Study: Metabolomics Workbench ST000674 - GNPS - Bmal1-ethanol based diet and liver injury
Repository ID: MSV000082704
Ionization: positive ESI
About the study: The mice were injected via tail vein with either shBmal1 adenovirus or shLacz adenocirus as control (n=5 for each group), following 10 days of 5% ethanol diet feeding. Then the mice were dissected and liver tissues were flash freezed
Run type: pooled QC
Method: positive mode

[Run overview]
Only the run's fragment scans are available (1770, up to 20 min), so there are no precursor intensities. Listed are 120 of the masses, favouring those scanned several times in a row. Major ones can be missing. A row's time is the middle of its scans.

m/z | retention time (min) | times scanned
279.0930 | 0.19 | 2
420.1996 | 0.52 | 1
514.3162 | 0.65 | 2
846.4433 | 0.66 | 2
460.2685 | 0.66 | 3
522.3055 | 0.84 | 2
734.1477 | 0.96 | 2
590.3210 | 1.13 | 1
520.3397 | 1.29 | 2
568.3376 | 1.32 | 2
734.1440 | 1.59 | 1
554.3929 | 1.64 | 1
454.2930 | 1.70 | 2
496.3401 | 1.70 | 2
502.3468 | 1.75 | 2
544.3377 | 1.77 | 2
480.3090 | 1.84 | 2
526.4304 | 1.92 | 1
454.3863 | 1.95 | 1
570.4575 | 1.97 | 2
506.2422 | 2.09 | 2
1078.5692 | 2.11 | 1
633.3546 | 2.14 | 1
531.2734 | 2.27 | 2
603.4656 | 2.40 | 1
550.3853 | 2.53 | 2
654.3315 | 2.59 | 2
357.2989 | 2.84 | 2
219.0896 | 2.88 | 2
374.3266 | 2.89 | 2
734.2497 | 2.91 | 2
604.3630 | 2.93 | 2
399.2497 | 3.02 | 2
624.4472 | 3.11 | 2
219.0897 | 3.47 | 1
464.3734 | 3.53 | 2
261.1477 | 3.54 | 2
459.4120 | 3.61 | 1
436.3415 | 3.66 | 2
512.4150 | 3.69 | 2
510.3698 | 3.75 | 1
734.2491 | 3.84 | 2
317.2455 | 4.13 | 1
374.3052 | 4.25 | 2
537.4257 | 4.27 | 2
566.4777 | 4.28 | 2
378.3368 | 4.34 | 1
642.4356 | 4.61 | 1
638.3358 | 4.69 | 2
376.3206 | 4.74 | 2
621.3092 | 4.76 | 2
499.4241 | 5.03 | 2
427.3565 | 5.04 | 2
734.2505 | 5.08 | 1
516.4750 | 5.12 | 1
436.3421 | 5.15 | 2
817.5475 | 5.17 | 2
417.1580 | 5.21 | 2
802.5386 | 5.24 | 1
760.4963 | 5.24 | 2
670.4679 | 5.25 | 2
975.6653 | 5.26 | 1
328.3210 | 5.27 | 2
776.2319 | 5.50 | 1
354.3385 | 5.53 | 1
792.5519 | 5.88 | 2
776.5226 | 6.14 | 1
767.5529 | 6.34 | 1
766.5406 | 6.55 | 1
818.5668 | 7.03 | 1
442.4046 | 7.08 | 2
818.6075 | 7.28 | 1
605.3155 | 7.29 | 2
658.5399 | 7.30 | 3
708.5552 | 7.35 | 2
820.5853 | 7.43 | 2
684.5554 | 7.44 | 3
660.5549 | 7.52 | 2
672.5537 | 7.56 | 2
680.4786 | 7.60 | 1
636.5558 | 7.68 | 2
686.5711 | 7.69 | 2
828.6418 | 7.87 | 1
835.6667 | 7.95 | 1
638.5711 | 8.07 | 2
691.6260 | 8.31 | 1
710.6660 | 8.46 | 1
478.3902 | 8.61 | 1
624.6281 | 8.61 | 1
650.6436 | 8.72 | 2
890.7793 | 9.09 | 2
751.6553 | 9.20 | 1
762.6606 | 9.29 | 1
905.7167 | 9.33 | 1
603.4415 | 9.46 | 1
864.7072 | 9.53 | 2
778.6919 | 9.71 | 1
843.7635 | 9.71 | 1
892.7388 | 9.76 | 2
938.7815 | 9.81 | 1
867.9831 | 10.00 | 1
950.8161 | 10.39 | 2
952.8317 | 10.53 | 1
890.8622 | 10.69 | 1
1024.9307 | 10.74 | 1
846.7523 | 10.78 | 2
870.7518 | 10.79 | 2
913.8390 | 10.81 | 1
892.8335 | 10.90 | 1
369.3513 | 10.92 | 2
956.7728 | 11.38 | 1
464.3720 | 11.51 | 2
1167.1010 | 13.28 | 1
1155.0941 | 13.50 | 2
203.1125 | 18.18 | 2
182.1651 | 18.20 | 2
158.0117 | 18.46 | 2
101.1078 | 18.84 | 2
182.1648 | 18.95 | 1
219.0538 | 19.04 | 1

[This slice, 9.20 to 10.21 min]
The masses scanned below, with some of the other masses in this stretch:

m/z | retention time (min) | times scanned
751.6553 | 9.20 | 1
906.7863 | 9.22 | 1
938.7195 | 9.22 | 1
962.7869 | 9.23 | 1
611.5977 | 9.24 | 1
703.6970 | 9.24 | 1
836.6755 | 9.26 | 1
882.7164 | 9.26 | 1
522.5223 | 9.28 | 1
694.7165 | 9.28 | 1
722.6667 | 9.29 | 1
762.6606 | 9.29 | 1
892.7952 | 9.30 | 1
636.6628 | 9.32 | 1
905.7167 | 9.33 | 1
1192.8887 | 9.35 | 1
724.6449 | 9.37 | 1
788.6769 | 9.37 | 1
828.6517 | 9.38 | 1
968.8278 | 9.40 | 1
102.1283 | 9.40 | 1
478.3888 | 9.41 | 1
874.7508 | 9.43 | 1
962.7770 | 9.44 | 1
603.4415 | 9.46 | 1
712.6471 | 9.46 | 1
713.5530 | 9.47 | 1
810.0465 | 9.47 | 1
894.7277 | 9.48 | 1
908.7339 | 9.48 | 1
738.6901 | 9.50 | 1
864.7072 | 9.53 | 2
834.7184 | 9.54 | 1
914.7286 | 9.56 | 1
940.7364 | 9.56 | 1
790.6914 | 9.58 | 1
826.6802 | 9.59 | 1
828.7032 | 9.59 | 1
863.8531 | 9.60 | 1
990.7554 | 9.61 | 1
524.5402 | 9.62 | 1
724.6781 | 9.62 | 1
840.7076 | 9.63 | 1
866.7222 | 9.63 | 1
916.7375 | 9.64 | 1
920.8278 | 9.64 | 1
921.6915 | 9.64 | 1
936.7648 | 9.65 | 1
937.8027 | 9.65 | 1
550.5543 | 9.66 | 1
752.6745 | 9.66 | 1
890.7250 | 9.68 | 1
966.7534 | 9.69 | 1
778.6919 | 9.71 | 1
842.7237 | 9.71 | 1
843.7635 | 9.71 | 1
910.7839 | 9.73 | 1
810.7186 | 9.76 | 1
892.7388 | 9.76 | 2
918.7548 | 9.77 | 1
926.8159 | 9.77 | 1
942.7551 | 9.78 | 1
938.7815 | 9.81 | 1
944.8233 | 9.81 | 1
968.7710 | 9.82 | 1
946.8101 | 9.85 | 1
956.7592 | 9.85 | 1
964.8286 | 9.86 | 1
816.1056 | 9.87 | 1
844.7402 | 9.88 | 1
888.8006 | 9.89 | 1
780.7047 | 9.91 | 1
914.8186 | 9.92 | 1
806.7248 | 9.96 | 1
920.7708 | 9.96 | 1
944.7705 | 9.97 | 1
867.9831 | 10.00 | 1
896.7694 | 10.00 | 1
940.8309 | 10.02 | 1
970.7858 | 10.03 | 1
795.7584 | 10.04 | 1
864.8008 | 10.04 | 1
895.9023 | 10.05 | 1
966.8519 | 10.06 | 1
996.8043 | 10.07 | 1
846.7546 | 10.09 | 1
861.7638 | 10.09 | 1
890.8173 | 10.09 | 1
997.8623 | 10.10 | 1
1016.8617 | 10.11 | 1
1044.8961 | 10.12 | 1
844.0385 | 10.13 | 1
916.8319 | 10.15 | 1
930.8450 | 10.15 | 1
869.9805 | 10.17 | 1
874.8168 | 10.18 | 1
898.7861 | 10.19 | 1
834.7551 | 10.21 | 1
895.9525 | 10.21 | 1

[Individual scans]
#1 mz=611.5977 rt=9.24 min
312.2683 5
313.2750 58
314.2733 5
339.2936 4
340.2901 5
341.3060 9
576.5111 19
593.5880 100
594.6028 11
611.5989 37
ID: Tentative composition C39H79O4+. (p = 0.86). Likely class: Glycerolipids.
Fragment ions: m/z 313.2750 C19H37O3+ | m/z 341.3060 C21H41O3+ | m/z 593.5880 C39H77O3+ (loss of H2O) | m/z 611.5989 C39H79O4+ precursor

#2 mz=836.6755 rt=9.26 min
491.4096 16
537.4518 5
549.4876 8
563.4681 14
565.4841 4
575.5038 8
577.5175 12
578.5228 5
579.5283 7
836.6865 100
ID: triacylglycerol; TG 50:8; C53H86O6; [M+NH4]+.
Fragment ions: m/z 491.4096 C31H55O4+ | m/z 537.4518 C33H61O5+ | m/z 549.4876 C35H65O4+ | m/z 563.4681 C35H63O5+ | m/z 565.4841 C35H65O5+ | m/z 575.5038 C37H67O4+ | m/z 577.5175 C37H69O4+ | m/z 836.6865 C53H90NO6+ precursor

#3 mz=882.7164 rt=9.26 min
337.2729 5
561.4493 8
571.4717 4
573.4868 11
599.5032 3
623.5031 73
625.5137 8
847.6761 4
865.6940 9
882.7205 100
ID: Ion formula C53H97NNaO7+; adduct and structure open. Another ion of the same compound would help confirm this. (p = 0.94).
Fragment ions: m/z 623.5031 C39H68NaO4+ | m/z 625.5137 C39H70NaO4+ | m/z 865.6940 C53H94NaO7+ (loss of NH3) | m/z 882.7205 C53H97NNaO7+ precursor

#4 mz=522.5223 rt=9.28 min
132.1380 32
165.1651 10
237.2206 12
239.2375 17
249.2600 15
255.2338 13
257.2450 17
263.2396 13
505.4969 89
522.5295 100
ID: Neutral losses: NH3 to 505.4969. Formula candidates: C34H68NO2+ 0.82. If C34H68NO2+: fragment formulas: 505.4969 C34H65O2+, 255.2338 C16H31O2+, 239.2375 C16H31O+, 237.2206 C16H29O+, 132.1380 C7H18NO+. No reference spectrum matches.

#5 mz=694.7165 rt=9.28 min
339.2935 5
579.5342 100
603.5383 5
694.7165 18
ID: Likely inorganic or metal-containing ion. (p = 0.80)

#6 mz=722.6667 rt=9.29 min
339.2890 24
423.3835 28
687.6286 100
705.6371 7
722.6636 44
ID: Lipid: DG 18:1_24:1 (C45H84O5, [M+NH4]+). Chain lengths come from the fragments; sn-positions and double-bond positions are open.
Fragment ions: m/z 339.2890 C21H39O3+ | m/z 423.3835 C27H51O3+ | m/z 687.6286 C45H83O4+ (loss of H2O + NH3) | m/z 705.6371 C45H85O5+ (loss of NH3) | m/z 722.6636 C45H88NO5+ precursor

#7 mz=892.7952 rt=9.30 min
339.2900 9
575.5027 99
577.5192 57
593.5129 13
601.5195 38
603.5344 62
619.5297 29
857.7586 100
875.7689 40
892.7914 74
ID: Likely formula C55H102O7 ([M+NH4]+, ion C55H106NO7+). (p = 0.99). Likely class: Glycerolipids.
Fragment ions: m/z 339.2900 C21H39O3+ | m/z 575.5027 C37H67O4+ | m/z 577.5192 C37H69O4+ | m/z 593.5129 C37H69O5+ | m/z 603.5344 C39H71O4+ | m/z 619.5297 C39H71O5+ | m/z 857.7586 C55H101O6+ (loss of H2O + NH3) | m/z 875.7689 C55H103O7+ (loss of NH3) | m/z 892.7914 C55H106NO7+ precursor

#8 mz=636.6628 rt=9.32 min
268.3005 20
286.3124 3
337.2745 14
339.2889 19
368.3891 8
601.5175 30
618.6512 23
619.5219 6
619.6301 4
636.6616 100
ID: Tentative composition C42H86NO2+. This scan alone may not settle the call.

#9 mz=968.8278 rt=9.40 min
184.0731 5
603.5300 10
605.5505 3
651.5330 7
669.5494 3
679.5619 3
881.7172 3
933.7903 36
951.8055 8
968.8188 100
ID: Neutral losses: NH3 to 951.8055, H2O + NH3 to 933.7903. No formula scored well. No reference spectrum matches.

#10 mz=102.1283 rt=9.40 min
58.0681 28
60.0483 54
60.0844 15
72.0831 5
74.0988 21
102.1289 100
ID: Tentative composition C6H16N+. Some main peaks are unassigned, so the spectrum may be mixed.

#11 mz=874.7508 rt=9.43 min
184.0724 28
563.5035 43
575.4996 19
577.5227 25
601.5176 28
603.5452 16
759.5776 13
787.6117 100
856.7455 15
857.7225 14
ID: Neutral losses: NH3 to 857.7225, H2O to 856.7455. No formula scored well. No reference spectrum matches.

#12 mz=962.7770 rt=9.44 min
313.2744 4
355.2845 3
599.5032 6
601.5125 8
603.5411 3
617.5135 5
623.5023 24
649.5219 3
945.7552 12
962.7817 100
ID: Tentative composition C59H105NNaO7+. Another ion of the same compound would help confirm this. (p = 0.76).
Fragment ions: m/z 313.2744 C19H37O3+ | m/z 649.5219 C43H69O4+ | m/z 945.7552 C59H102NaO7+ (loss of NH3) | m/z 962.7817 C59H105NNaO7+ precursor

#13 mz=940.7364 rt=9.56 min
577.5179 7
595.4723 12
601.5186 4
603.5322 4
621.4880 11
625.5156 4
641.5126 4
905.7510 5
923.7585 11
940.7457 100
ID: Level 3: TG 58:12 | C61H94O6 | [M+NH4]+. Only the total of carbons and double bonds is known.
Fragment ions: m/z 577.5179 C37H69O4+ | m/z 595.4723 C39H63O4+ | m/z 601.5186 C39H69O4+ | m/z 603.5322 C39H71O4+ | m/z 621.4880 C41H65O4+ | m/z 625.5156 C41H69O4+ | m/z 641.5126 C41H69O5+ | m/z 940.7457 C61H98NO6+ precursor

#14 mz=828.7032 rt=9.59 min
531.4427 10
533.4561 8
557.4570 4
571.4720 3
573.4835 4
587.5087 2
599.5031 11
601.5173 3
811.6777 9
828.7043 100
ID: Ion formula C52H94NO6+; adduct and structure open. (p = 0.95). Likely class: Glycerolipids.
Fragment ions: m/z 531.4427 C34H59O4+ | m/z 533.4561 C34H61O4+ | m/z 557.4570 C36H61O4+ | m/z 571.4720 C37H63O4+ | m/z 599.5031 C39H67O4+ | m/z 601.5173 C39H69O4+ | m/z 811.6777 C52H91O6+ (loss of NH3) | m/z 828.7043 C52H94NO6+ precursor

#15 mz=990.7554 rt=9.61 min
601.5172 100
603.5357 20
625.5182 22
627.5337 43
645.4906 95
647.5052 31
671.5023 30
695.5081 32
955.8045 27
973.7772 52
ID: Tentative composition C65H100NO6+.
Fragment ions: m/z 601.5172 C39H69O4+ | m/z 603.5357 C39H71O4+ | m/z 625.5182 C41H69O4+ | m/z 627.5337 C41H71O4+ | m/z 645.4906 C43H65O4+ | m/z 647.5052 C43H67O4+ | m/z 671.5023 C45H67O4+ | m/z 695.5081 C47H67O4+

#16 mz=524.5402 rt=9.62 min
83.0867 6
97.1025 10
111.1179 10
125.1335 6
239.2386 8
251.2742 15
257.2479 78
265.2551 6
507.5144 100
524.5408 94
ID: Ion formula C34H70NO2+; adduct and structure open. (p = 1.00). Likely class: Fatty Acyls.
Fragment ions: m/z 111.1179 C8H15+ | m/z 125.1335 C9H17+ | m/z 239.2386 C16H31O+ | m/z 251.2742 C18H35+ | m/z 257.2479 C16H33O2+ | m/z 507.5144 C34H67O2+ (loss of NH3) | m/z 524.5408 C34H70NO2+ precursor

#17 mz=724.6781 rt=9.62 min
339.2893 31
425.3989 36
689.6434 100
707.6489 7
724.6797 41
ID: Likely formula C45H86O5 ([M+NH4]+, ion C45H90NO5+). (p = 1.00). Likely class: Glycerolipids.
Fragment ions: m/z 339.2893 C21H39O3+ | m/z 425.3989 C27H53O3+ | m/z 689.6434 C45H85O4+ (loss of H2O + NH3) | m/z 724.6797 C45H90NO5+ precursor

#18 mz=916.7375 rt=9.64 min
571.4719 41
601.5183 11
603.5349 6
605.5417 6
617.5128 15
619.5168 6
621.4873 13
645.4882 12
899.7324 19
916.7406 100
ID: Ion formula C59H98NO6+; adduct and structure open. (p = 0.98). Likely class: Glycerolipids.
Fragment ions: m/z 571.4719 C37H63O4+ | m/z 601.5183 C39H69O4+ | m/z 603.5349 C39H71O4+ | m/z 605.5417 C38H71NO4+• | m/z 617.5128 C39H69O5+ | m/z 619.5168 C38H69NO5+• | m/z 621.4873 C41H65O4+ | m/z 645.4882 C43H65O4+ | m/z 899.7324 C59H97NO5+• | m/z 916.7406 C59H98NO6+ precursor

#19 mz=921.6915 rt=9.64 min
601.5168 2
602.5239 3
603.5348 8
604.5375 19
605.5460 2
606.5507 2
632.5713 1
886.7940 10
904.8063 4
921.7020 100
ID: Tentative composition C59H94NaO6+.
Fragment ions: m/z 605.5460 C37H74NaO4+ | m/z 921.7020 C59H94NaO6+ precursor

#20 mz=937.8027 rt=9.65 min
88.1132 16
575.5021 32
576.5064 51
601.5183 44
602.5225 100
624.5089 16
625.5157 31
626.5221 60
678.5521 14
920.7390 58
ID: Tentative composition C60H106NO6+. The selected precursor is its M+1 isotope peak.

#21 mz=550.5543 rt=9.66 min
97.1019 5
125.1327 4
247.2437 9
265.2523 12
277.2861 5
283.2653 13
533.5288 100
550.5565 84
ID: Ion formula C36H72NO2+; adduct and structure open. (p = 1.00).
Fragment ions: m/z 97.1019 C7H13+ | m/z 125.1327 C9H17+ | m/z 247.2437 C18H31+ | m/z 265.2523 C18H33O+ | m/z 283.2653 C18H35O2+ | m/z 533.5288 C36H69O2+ (loss of NH3) | m/z 550.5565 C36H72NO2+ precursor

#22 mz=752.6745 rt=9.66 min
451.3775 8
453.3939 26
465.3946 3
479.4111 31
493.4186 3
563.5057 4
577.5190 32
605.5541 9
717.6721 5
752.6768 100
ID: [M+NH4]+ of TG 43:1, C46H86O6 (rule-based lipid annotation).
Fragment ions: m/z 451.3775 C28H51O4+ | m/z 453.3939 C28H53O4+ | m/z 465.3946 C29H53O4+ | m/z 479.4111 C30H55O4+ | m/z 563.5057 C36H67O4+ | m/z 577.5190 C37H69O4+ | m/z 605.5541 C39H73O4+ | m/z 752.6768 C46H90NO6+ precursor

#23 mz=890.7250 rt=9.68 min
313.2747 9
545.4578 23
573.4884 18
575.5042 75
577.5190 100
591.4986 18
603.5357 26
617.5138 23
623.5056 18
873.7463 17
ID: Tentative composition C57H96NO6+.
Fragment ions: m/z 313.2747 C19H37O3+ | m/z 545.4578 C35H61O4+ | m/z 573.4884 C37H65O4+ | m/z 575.5042 C37H67O4+ | m/z 577.5190 C37H69O4+ | m/z 591.4986 C37H67O5+ | m/z 603.5357 C39H71O4+ | m/z 617.5138 C39H69O5+ | m/z 623.5056 C41H67O4+

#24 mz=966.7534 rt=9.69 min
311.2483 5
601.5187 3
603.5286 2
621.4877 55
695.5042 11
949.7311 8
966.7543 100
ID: Lipid: TG 60:13 (C63H96O6, [M+NH4]+).
Fragment ions: m/z 601.5187 C39H69O4+ | m/z 621.4877 C41H65O4+ | m/z 695.5042 C47H67O4+ | m/z 949.7311 C63H97O6+ (loss of NH3) | m/z 966.7543 C63H100NO6+ precursor

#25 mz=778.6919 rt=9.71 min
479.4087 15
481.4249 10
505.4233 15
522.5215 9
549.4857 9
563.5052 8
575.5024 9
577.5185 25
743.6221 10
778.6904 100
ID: Ion formula C48H92NO6+; adduct and structure open. (p = 1.00). Likely class: Glycerolipids.
Fragment ions: m/z 479.4087 C30H55O4+ | m/z 481.4249 C30H57O4+ | m/z 505.4233 C32H57O4+ | m/z 522.5215 C34H68NO2+ | m/z 549.4857 C35H65O4+ | m/z 563.5052 C36H67O4+ | m/z 575.5024 C37H67O4+ | m/z 577.5185 C37H69O4+ | m/z 778.6904 C48H92NO6+ precursor

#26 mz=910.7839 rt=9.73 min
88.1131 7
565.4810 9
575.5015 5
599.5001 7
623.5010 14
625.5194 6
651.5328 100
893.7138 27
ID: Tentative composition C58H104NO6+.
Fragment ions: m/z 565.4810 C35H65O5+ | m/z 575.5015 C37H67O4+ | m/z 599.5001 C39H67O4+ | m/z 623.5010 C41H67O4+ | m/z 625.5194 C41H69O4+ | m/z 651.5328 C43H71O4+

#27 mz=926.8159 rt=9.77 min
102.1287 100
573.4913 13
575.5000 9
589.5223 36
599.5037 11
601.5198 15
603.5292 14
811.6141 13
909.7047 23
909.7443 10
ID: Tentative composition C59H108NO6+. (p = 0.84).
Fragment ions: m/z 573.4913 C37H65O4+ | m/z 589.5223 C38H69O4+ | m/z 599.5037 C39H67O4+ | m/z 601.5198 C39H69O4+

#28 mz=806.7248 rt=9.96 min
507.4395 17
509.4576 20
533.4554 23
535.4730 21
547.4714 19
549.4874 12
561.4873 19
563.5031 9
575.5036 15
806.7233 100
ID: [M+NH4]+ of TG 47:2, C50H92O6 (rule-based lipid annotation). Only the total of carbons and double bonds is known.
Fragment ions: m/z 507.4395 C32H59O4+ | m/z 509.4576 C32H61O4+ | m/z 533.4554 C34H61O4+ | m/z 535.4730 C34H63O4+ | m/z 547.4714 C35H63O4+ | m/z 549.4874 C35H65O4+ | m/z 561.4873 C36H65O4+ | m/z 563.5031 C36H67O4+ | m/z 575.5036 C37H67O4+ | m/z 806.7233 C50H96NO6+ precursor

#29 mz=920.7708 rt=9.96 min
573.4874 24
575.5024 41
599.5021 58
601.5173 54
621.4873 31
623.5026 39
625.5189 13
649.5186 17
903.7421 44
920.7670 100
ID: Level 3: TG 56:8 | C59H98O6 | [M+NH4]+. Sum composition; the individual chains are not resolved.
Fragment ions: m/z 573.4874 C37H65O4+ | m/z 575.5024 C37H67O4+ | m/z 599.5021 C39H67O4+ | m/z 601.5173 C39H69O4+ | m/z 621.4873 C41H65O4+ | m/z 623.5026 C41H67O4+ | m/z 625.5189 C41H69O4+ | m/z 649.5186 C43H69O4+ | m/z 903.7421 C59H99O6+ (loss of NH3) | m/z 920.7670 C59H102NO6+ precursor

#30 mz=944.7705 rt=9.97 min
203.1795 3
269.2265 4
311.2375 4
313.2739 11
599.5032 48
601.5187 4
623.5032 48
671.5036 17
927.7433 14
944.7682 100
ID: [M+NH4]+ of TG 58:10, C61H98O6 (rule-based lipid annotation).
Fragment ions: m/z 203.1795 C15H23+ | m/z 269.2265 C20H29+ | m/z 311.2375 C22H31O+ | m/z 313.2739 C19H37O3+ | m/z 599.5032 C39H67O4+ | m/z 601.5187 C39H69O4+ | m/z 623.5032 C41H67O4+ | m/z 671.5036 C45H67O4+ | m/z 927.7433 C61H99O6+ (loss of NH3) | m/z 944.7682 C61H102NO6+ precursor

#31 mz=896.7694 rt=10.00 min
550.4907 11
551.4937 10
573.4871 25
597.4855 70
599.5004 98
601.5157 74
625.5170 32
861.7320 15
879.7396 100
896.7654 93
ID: Lipid: TG 54:6 (C57H98O6, [M+NH4]+).
Fragment ions: m/z 573.4871 C37H65O4+ | m/z 597.4855 C39H65O4+ | m/z 599.5004 C39H67O4+ | m/z 601.5157 C39H69O4+ | m/z 625.5170 C41H69O4+ | m/z 861.7320 C57H97O5+ (loss of H2O + NH3) | m/z 879.7396 C57H99O6+ (loss of NH3) | m/z 896.7654 C57H102NO6+ precursor

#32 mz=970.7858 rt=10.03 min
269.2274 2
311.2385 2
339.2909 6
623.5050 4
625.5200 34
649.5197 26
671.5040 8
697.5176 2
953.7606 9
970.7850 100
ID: triacylglycerol; TG 60:11; C63H100O6; [M+NH4]+. Only the total of carbons and double bonds is known.
Fragment ions: m/z 269.2274 C20H29+ | m/z 311.2385 C22H31O+ | m/z 339.2909 C21H39O3+ | m/z 623.5050 C41H67O4+ | m/z 625.5200 C41H69O4+ | m/z 649.5197 C43H69O4+ | m/z 671.5040 C45H67O4+ | m/z 697.5176 C47H69O4+ | m/z 953.7606 C63H101O6+ (loss of NH3) | m/z 970.7850 C63H104NO6+ precursor

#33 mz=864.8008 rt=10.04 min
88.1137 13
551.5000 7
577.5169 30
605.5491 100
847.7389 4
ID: Ion formula C54H106NO6+; adduct and structure open. (p = 0.99). Likely class: Glycerolipids.
Fragment ions: m/z 577.5169 C37H69O4+ | m/z 605.5491 C39H73O4+

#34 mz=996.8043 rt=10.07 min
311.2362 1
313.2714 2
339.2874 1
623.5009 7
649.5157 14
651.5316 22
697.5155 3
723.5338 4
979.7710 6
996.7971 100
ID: Lipid: TG 62:12 (C65H102O6, [M+NH4]+).
Fragment ions: m/z 311.2362 C22H31O+ | m/z 339.2874 C21H39O3+ | m/z 623.5009 C41H67O4+ | m/z 649.5157 C43H69O4+ | m/z 651.5316 C43H71O4+ | m/z 697.5155 C47H69O4+ | m/z 723.5338 C49H71O4+ | m/z 979.7710 C65H103O6+ (loss of NH3) | m/z 996.7971 C65H106NO6+ precursor

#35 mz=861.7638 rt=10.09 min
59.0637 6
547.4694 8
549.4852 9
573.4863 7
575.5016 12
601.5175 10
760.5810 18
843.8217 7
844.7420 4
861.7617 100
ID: Tentative composition C53H101N2O6+. Another ion of the same compound would help confirm this. (p = 0.51).
Fragment ions: m/z 844.7420 C53H98NO6+ (loss of NH3) | m/z 861.7617 C53H101N2O6+ precursor

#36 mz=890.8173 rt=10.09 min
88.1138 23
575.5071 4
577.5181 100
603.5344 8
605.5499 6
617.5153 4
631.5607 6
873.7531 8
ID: Ion formula C56H108NO6+; adduct and structure open. (p = 1.00). Likely class: Glycerolipids.
Fragment ions: m/z 575.5071 C37H67O4+ | m/z 577.5181 C37H69O4+ | m/z 603.5344 C39H71O4+ | m/z 605.5499 C39H73O4+

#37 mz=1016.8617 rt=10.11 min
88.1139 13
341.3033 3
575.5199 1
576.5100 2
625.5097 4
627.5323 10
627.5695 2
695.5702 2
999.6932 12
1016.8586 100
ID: Tentative composition C66H114NO6+.

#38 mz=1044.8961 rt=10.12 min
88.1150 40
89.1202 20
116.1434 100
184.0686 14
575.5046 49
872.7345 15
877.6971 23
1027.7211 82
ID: Tentative composition C68H118NO6+.

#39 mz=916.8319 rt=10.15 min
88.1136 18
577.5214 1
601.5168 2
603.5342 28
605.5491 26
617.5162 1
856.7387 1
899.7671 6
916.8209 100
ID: Likely formula C58H106O6 ([M+NH4]+, ion C58H110NO6+). (p = 0.95). Likely class: Glycerolipids.
Fragment ions: m/z 577.5214 C37H69O4+ | m/z 601.5168 C39H69O4+ | m/z 603.5342 C39H71O4+ | m/z 605.5491 C39H73O4+ | m/z 617.5162 C39H69O5+

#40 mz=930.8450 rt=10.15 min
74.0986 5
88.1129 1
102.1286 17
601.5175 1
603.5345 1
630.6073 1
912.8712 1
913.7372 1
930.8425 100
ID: Tentative composition C59H110NO6+. The selected precursor is its M+2 isotope peak. (p = 0.63)

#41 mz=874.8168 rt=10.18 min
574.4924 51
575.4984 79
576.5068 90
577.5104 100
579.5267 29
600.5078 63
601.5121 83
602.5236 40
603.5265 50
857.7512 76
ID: Tentative composition C56H108NO5+.

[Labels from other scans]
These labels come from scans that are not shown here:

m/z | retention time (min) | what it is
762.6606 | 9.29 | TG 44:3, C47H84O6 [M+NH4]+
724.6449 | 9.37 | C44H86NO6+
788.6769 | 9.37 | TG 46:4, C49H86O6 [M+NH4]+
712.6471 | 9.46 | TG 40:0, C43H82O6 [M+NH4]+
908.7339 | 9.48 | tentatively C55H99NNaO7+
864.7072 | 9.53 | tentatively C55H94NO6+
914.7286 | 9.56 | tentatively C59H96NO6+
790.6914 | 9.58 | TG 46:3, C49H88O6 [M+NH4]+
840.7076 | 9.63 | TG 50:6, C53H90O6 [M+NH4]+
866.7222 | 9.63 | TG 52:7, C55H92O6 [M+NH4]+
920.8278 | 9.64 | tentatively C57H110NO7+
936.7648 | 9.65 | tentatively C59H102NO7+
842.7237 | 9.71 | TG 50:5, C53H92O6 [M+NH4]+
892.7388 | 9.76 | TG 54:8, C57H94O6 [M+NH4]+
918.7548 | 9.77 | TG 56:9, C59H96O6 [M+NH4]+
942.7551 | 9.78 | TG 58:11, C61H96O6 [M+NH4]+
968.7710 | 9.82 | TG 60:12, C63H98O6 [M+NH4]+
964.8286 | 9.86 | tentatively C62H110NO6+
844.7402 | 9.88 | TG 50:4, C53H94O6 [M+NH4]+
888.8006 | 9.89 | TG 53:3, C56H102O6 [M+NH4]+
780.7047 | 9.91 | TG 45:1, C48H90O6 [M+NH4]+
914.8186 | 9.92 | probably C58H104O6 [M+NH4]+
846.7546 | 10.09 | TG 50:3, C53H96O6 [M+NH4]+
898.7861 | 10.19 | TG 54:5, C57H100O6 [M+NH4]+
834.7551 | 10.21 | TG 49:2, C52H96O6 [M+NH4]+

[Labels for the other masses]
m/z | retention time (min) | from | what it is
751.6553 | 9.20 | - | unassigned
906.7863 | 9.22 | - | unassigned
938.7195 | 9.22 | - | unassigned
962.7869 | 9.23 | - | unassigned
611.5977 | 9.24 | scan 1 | tentatively C39H79O4+
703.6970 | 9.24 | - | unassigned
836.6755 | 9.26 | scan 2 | TG 50:8, C53H86O6 [M+NH4]+
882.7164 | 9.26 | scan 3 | probably C53H97NNaO7+
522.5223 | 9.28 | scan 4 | unassigned
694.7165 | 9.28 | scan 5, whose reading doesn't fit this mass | unassigned
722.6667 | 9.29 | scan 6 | DG 18:1_24:1, C45H84O5 [M+NH4]+
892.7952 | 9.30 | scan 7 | probably C55H102O7 [M+NH4]+
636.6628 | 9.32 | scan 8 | tentatively C42H86NO2+
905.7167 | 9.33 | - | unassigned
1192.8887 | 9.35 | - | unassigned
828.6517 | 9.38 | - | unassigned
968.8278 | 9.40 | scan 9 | unassigned
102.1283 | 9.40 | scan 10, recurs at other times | tentatively C6H16N+ (the spectrum may be mixed) (perhaps background, or a peak's tail)
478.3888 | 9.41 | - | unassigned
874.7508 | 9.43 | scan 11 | unassigned
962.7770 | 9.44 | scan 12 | tentatively C59H105NNaO7+
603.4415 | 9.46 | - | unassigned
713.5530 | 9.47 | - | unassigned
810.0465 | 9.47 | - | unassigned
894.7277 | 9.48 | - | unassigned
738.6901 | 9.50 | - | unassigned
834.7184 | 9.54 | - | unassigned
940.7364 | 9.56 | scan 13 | TG 58:12, C61H94O6 [M+NH4]+
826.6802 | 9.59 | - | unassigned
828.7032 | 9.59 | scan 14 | C52H94NO6+
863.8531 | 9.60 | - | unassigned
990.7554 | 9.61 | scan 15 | tentatively C65H100NO6+
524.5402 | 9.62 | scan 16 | C34H70NO2+
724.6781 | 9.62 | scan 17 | probably C45H86O5 [M+NH4]+
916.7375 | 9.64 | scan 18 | C59H98NO6+
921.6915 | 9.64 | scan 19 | tentatively C59H94NaO6+
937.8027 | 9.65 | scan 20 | perhaps an isotope peak of C60H106NO6+
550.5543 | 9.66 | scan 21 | C36H72NO2+
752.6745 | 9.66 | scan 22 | TG 43:1, C46H86O6 [M+NH4]+
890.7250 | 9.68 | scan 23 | tentatively C57H96NO6+
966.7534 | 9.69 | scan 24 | TG 60:13, C63H96O6 [M+NH4]+
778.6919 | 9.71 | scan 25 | C48H92NO6+
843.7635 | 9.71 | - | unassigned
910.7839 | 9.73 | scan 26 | tentatively C58H104NO6+
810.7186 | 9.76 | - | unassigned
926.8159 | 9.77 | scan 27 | tentatively C59H108NO6+
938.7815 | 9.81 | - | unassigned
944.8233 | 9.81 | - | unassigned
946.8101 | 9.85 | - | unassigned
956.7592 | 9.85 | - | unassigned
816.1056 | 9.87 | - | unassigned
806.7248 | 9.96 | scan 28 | TG 47:2, C50H92O6 [M+NH4]+
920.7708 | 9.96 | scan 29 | TG 56:8, C59H98O6 [M+NH4]+
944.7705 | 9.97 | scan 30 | TG 58:10, C61H98O6 [M+NH4]+
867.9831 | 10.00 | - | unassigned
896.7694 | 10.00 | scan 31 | TG 54:6, C57H98O6 [M+NH4]+
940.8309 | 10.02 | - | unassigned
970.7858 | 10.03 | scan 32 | TG 60:11, C63H100O6 [M+NH4]+
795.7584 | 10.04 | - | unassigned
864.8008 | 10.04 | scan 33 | C54H106NO6+
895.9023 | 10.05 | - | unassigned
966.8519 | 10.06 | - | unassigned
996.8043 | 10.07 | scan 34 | TG 62:12, C65H102O6 [M+NH4]+
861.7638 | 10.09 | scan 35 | tentatively C53H101N2O6+
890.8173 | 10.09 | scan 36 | C56H108NO6+
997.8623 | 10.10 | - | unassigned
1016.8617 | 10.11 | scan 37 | tentatively C66H114NO6+
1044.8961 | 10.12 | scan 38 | tentatively C68H118NO6+
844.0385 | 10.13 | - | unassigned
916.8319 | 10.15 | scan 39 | probably C58H106O6 [M+NH4]+
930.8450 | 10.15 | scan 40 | perhaps an isotope peak of C59H110NO6+
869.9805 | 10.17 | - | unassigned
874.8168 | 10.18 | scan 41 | tentatively C56H108NO5+
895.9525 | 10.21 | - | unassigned